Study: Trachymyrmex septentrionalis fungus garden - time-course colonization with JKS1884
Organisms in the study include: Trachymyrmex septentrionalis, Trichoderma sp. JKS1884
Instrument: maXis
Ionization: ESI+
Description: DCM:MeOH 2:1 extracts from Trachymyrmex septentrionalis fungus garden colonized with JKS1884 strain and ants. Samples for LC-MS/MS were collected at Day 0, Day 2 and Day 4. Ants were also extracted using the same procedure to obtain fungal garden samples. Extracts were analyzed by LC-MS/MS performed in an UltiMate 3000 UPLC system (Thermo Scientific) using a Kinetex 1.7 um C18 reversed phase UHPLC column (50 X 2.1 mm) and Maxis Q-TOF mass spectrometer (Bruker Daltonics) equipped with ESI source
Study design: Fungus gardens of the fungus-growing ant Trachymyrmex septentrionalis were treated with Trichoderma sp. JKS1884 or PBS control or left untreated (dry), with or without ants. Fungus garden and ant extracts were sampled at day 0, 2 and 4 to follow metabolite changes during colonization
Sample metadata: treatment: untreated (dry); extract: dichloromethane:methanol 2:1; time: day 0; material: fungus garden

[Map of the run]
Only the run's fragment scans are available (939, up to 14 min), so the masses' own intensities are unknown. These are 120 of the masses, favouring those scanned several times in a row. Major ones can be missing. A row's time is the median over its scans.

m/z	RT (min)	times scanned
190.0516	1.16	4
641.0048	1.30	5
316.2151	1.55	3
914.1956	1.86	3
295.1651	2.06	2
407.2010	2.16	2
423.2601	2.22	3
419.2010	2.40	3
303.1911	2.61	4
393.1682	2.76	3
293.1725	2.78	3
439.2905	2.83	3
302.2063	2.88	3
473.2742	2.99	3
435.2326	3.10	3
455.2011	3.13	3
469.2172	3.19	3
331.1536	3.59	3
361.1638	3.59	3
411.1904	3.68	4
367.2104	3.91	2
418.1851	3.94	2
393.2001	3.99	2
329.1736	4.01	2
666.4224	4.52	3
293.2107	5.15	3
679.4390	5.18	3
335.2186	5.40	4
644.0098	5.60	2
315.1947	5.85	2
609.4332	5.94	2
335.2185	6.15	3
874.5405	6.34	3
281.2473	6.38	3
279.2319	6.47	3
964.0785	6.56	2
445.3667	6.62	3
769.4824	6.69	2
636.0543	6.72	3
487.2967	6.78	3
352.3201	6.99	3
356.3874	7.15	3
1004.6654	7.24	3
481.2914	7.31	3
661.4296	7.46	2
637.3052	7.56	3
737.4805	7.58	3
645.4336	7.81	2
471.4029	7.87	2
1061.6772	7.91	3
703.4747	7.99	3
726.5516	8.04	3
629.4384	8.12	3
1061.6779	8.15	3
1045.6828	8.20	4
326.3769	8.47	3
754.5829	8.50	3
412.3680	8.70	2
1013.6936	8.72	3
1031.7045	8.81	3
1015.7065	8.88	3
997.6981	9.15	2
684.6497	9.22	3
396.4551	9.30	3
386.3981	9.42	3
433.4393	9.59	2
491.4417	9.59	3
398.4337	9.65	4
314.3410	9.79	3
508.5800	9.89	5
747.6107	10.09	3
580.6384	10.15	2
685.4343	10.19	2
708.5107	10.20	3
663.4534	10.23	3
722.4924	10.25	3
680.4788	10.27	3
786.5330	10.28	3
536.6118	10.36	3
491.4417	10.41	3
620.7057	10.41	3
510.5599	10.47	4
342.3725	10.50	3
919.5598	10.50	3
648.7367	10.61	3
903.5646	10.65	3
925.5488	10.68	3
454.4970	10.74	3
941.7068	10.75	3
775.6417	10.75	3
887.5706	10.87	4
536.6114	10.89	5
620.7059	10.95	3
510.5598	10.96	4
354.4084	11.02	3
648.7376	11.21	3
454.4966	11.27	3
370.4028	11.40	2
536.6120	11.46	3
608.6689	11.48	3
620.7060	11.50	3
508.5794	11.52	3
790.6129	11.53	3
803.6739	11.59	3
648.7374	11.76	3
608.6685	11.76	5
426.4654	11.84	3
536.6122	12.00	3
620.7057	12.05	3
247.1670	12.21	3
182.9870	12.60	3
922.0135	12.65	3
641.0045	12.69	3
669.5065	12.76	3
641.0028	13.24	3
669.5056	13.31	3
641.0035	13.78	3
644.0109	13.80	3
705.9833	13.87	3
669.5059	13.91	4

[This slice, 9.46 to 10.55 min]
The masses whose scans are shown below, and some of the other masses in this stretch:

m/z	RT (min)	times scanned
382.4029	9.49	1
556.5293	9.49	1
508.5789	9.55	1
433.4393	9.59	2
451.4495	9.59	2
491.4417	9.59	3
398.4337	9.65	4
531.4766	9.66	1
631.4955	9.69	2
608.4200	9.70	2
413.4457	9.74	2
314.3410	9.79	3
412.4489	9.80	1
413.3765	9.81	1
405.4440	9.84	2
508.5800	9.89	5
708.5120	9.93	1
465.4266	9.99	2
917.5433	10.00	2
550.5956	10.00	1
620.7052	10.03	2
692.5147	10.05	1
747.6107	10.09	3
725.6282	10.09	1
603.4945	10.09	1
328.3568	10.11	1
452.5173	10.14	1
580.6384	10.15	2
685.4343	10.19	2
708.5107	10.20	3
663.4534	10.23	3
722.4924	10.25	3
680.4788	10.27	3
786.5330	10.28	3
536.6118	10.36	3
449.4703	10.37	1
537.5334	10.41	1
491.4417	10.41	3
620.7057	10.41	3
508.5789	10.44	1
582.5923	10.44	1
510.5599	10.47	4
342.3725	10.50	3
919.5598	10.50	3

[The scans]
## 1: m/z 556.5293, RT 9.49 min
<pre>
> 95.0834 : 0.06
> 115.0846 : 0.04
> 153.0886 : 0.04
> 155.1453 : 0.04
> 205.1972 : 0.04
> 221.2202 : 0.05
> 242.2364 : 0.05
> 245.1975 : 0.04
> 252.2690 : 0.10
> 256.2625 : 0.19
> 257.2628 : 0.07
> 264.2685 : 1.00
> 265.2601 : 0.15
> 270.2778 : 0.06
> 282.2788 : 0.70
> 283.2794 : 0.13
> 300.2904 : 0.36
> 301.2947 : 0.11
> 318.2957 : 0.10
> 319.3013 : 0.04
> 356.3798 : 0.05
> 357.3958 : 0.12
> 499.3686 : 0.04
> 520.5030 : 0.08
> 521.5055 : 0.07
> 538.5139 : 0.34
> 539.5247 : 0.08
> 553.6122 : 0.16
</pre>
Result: Tentatively the lipid Cer 34:0;O3 (C34H69NO4, [M+H]+). This scan alone may not settle the call. (p = 0.56).
Annotated peaks:
  m/z 300.2904 C18H38NO2+
  m/z 282.2788 C18H36NO+
  m/z 264.2685 C18H34N+
  m/z 252.2690 C17H34N+
  m/z 205.1972 C15H25+

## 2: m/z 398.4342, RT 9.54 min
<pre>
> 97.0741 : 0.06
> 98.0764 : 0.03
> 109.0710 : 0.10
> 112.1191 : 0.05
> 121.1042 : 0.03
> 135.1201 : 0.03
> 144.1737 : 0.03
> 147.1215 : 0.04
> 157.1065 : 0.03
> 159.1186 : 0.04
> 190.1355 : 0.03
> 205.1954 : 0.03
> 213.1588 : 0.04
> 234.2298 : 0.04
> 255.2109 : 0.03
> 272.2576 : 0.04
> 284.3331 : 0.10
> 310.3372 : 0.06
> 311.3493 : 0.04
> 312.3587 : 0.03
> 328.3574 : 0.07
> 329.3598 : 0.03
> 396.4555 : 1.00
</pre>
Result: Tentative composition C26H56NO+. This scan alone may not settle the call. Some main peaks are unassigned, so the spectrum may be mixed.

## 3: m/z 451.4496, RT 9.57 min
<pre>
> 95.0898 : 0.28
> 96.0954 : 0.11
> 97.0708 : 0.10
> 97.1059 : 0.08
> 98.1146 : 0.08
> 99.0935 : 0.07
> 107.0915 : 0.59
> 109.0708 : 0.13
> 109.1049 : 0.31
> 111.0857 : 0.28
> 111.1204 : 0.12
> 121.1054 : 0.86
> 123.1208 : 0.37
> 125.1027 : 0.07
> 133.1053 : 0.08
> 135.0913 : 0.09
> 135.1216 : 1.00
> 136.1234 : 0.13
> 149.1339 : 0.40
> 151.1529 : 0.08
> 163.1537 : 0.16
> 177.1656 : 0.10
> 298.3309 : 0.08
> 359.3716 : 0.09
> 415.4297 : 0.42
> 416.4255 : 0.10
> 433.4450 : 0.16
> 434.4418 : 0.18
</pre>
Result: Tentative composition C30H59O2+. Some main peaks are unassigned, so the spectrum may be mixed.

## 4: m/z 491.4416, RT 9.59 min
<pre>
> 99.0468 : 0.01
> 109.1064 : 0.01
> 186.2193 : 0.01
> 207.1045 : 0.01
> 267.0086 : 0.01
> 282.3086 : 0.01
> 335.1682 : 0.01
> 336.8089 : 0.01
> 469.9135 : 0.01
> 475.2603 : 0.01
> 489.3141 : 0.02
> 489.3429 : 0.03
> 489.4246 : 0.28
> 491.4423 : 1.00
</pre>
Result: Tentative composition C30H60NaO3+. This scan alone may not settle the call.

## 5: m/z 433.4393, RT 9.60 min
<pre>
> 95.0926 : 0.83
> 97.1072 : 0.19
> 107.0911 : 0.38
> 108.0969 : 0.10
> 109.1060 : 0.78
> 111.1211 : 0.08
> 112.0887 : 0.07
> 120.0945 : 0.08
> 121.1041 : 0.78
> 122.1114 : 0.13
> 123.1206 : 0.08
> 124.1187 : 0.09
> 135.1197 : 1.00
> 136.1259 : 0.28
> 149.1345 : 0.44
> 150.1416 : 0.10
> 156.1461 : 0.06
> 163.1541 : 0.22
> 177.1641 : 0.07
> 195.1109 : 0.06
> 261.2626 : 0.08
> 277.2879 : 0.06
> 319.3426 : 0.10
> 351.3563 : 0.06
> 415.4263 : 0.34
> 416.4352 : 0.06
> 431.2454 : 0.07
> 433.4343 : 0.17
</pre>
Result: Tentative composition C30H57O+. Some main peaks are unassigned, so the spectrum may be mixed.

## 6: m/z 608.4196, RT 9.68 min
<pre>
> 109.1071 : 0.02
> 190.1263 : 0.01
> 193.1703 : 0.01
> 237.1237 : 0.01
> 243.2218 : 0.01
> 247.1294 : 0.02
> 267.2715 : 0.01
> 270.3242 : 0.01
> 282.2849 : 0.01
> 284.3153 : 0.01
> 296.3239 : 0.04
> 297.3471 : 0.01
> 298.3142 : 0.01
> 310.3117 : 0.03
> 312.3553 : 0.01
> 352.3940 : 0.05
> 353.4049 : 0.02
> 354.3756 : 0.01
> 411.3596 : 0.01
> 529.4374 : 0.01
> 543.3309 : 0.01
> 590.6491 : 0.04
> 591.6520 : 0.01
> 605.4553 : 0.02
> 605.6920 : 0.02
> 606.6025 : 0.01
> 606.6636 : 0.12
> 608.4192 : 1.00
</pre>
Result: Tentative composition C36H60NNaO3P+. This ion alone may not settle the call.

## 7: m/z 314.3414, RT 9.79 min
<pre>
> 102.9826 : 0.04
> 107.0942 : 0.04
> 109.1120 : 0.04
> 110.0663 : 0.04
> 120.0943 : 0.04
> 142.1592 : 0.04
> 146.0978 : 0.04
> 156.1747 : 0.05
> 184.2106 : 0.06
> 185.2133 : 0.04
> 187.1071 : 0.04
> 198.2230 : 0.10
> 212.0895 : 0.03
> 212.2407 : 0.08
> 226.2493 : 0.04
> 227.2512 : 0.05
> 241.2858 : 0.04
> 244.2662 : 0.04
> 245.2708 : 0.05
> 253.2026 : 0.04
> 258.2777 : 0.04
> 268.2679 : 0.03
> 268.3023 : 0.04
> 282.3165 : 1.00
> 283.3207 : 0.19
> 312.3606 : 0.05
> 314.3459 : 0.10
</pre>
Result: Tentative composition C20H44NO+. This scan alone may not settle the call. (p = 0.78).
Annotated peaks:
  m/z 314.3459 C20H44NO+ precursor
  m/z 282.3165 C19H40N+ (CH4O lost)
  m/z 244.2662 C15H34NO+ (C5H10 lost)
  m/z 198.2230 C13H28N+
  m/z 156.1747 C10H22N+
  m/z 142.1592 C9H20N+

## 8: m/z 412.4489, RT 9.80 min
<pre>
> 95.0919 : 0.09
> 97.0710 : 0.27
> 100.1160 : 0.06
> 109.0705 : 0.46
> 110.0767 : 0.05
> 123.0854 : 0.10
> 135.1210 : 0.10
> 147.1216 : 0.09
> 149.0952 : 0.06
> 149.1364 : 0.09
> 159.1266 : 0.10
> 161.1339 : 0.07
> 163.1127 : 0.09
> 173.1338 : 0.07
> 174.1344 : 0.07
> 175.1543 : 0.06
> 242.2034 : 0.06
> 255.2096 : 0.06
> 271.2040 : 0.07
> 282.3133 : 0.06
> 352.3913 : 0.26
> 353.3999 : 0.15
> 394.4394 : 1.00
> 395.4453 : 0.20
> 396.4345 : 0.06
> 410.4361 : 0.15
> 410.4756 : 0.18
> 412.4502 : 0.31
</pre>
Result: Tentative composition C27H58NO+.

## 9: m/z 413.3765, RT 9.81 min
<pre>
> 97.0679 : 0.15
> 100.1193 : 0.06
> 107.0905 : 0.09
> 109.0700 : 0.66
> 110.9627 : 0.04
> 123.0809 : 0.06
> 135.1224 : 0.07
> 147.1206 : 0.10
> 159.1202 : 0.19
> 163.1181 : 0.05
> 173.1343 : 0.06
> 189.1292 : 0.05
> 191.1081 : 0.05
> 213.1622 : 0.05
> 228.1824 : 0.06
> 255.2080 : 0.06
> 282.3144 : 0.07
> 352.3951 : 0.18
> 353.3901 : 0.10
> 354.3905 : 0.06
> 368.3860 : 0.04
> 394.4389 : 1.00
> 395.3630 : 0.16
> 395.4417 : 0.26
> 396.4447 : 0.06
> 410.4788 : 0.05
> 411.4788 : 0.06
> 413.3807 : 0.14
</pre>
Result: Tentative composition C29H49O+. Some main peaks are unassigned, so the spectrum may be mixed.

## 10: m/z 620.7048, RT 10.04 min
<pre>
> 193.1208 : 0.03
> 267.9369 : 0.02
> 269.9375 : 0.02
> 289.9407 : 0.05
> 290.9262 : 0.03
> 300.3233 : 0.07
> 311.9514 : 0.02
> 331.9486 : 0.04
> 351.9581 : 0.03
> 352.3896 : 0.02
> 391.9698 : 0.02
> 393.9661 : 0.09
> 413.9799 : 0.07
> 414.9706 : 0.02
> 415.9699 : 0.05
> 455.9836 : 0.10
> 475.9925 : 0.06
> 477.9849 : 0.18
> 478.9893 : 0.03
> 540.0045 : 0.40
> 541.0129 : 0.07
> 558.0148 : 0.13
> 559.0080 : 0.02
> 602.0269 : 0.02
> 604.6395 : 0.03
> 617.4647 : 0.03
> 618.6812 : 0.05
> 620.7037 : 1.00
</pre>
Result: Likely inorganic or metal-containing ion. (p = 0.80)

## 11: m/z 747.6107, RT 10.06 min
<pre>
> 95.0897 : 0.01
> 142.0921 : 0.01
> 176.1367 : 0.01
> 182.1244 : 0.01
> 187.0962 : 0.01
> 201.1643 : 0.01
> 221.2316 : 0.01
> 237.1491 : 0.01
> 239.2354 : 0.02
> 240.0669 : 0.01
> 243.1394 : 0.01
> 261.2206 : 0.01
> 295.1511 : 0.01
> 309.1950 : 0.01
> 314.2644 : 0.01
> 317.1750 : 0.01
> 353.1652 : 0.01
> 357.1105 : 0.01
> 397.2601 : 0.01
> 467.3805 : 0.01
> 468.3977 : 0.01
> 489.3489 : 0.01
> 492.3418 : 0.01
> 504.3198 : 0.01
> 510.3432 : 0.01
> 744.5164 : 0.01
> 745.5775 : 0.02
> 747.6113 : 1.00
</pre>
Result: Tentative composition C44H84NaO7+. This ion alone may not settle the call.

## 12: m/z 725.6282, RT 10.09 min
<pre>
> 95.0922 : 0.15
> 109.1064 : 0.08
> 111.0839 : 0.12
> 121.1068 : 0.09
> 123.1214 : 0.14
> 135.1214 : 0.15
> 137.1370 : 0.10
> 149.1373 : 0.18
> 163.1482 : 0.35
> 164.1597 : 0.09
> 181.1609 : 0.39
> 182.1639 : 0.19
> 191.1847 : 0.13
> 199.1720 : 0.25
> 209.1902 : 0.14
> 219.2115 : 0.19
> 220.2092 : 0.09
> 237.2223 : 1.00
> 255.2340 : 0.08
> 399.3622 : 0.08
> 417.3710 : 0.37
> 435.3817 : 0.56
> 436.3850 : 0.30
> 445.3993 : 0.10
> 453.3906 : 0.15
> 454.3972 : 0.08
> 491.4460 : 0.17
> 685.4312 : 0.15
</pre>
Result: Tentative composition C44H85O7+. This scan alone may not settle the call.

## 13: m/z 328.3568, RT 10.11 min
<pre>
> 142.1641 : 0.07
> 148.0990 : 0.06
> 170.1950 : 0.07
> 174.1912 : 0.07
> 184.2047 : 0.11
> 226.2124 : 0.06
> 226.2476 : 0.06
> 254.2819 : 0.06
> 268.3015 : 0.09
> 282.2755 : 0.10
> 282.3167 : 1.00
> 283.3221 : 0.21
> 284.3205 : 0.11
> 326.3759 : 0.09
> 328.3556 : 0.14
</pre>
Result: Ion C21H46NO+, likely [M+H]+ of C21H45NO; structure open. This scan alone may not settle the call. (p = 0.84).
Annotated peaks:
  m/z 328.3556 C21H46NO+ precursor
  m/z 282.3167 C19H40N+ (C2H6O lost)
  m/z 268.3015 C18H38N+ (C3H8O lost)

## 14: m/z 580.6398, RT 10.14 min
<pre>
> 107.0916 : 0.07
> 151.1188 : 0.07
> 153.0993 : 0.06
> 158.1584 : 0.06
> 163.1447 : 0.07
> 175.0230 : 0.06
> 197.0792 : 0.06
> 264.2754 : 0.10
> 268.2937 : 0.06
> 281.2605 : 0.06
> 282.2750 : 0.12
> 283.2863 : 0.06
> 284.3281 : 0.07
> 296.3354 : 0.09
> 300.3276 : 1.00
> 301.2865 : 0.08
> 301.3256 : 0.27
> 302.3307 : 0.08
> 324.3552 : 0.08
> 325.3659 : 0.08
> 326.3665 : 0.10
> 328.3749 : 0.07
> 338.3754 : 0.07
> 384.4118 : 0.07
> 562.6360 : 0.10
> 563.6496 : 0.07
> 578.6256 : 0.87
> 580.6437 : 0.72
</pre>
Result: Tentative composition C39H82NO+. This scan alone may not settle the call.

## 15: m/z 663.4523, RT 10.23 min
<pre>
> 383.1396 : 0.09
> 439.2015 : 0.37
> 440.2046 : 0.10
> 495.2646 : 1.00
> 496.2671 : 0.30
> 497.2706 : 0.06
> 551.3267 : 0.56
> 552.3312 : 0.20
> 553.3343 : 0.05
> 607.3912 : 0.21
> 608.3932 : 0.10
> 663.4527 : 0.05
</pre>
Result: Tentative composition C42H64O4P+. This ion alone may not settle the call.

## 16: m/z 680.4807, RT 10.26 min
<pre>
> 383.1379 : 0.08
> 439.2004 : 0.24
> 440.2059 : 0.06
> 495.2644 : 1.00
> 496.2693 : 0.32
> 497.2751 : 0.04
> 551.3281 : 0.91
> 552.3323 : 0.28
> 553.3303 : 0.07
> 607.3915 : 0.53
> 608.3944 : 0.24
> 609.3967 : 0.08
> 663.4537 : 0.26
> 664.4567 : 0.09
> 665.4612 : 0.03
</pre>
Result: Tentative composition C42H67NO4P+.

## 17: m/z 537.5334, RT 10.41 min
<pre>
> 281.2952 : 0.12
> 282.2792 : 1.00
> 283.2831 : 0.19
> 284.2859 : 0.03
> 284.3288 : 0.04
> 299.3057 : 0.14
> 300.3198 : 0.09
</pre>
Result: Tentatively N-[2-(hexadecanoylamino)ethyl]hexadecanamide, CCCCCCCCCCCCCCCC(=O)NCCNC(=O)CCCCCCCCCCCCCCC or a related isomer (C34H68N2O2, [M+H]+). (p = 0.67). Class: Fatty Acyls.
Annotated peaks:
  m/z 299.3057 C18H39N2O+
  m/z 282.2792 C18H36NO+
  m/z 281.2952 C18H37N2+

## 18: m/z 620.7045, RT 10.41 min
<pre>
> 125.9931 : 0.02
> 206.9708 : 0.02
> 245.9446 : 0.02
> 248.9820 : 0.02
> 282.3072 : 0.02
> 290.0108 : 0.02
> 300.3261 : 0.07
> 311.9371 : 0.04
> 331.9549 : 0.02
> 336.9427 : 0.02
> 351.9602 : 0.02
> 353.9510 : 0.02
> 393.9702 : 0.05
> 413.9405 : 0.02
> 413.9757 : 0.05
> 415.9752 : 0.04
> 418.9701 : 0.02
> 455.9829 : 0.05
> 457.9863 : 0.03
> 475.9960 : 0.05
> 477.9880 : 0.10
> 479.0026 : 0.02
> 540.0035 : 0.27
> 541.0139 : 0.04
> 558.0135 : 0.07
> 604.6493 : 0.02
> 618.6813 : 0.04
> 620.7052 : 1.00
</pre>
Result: Likely inorganic or metal-containing ion. (p = 0.80)

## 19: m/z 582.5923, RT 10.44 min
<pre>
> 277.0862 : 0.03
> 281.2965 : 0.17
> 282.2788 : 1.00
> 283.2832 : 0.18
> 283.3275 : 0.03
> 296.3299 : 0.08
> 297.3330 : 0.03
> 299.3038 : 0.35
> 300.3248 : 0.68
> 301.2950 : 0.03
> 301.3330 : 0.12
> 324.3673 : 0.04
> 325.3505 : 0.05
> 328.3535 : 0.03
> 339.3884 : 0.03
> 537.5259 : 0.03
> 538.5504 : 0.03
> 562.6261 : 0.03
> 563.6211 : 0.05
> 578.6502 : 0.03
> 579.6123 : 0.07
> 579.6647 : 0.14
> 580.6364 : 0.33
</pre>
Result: Tentative composition C36H76N3O2+. This scan alone may not settle the call.

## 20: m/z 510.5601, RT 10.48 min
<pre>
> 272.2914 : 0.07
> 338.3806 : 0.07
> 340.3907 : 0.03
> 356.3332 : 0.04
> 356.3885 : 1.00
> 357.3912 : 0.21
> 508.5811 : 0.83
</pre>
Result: Tentative composition C34H72NO+. This scan alone may not settle the call.

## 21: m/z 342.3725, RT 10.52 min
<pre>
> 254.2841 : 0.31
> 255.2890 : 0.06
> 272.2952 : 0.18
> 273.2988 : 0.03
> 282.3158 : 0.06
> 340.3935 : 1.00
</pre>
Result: Tentative composition C22H48NO+. This spectrum alone may not be enough to confirm it. Some main peaks are unassigned, so the spectrum may be mixed.

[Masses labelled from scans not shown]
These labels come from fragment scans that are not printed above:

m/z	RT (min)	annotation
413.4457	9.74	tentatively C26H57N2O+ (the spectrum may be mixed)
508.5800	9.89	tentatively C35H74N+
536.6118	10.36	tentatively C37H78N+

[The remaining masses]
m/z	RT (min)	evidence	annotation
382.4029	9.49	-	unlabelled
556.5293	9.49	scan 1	tentatively Cer 34:0;O3, C34H69NO4 [M+H]+
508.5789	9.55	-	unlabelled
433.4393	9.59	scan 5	tentatively C30H57O+ (the spectrum may be mixed)
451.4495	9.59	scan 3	tentatively C30H59O2+ (the spectrum may be mixed)
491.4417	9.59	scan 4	tentatively C30H60NaO3+
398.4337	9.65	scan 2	tentatively C26H56NO+ (the spectrum may be mixed)
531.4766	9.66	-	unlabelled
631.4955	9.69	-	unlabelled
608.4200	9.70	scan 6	tentatively C36H60NNaO3P+
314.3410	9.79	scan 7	tentatively C20H44NO+
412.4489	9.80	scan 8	tentatively C27H58NO+
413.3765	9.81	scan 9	tentatively C29H49O+ (the spectrum may be mixed)
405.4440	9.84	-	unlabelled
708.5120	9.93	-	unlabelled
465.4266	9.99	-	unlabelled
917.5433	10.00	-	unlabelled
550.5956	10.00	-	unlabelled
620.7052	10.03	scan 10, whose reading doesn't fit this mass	unlabelled
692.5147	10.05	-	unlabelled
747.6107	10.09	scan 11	tentatively C44H84NaO7+
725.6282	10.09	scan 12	tentatively C44H85O7+
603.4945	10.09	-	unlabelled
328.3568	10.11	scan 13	probably C21H45NO [M+H]+
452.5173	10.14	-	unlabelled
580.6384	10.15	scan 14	tentatively C39H82NO+
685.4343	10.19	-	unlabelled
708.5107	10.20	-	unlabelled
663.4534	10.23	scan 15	tentatively C42H64O4P+
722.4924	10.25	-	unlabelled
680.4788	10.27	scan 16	tentatively C42H67NO4P+
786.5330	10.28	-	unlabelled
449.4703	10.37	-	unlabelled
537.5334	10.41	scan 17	tentatively N-[2-(hexadecanoylamino)ethyl]hexadecanamide or an isomer, C34H68N2O2 [M+H]+, usually a lab contaminant
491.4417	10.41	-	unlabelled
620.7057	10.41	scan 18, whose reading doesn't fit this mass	unlabelled
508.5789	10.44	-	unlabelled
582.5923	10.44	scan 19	tentatively C36H76N3O2+
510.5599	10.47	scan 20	tentatively C34H72NO+
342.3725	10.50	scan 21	tentatively C22H48NO+ (the spectrum may be mixed)
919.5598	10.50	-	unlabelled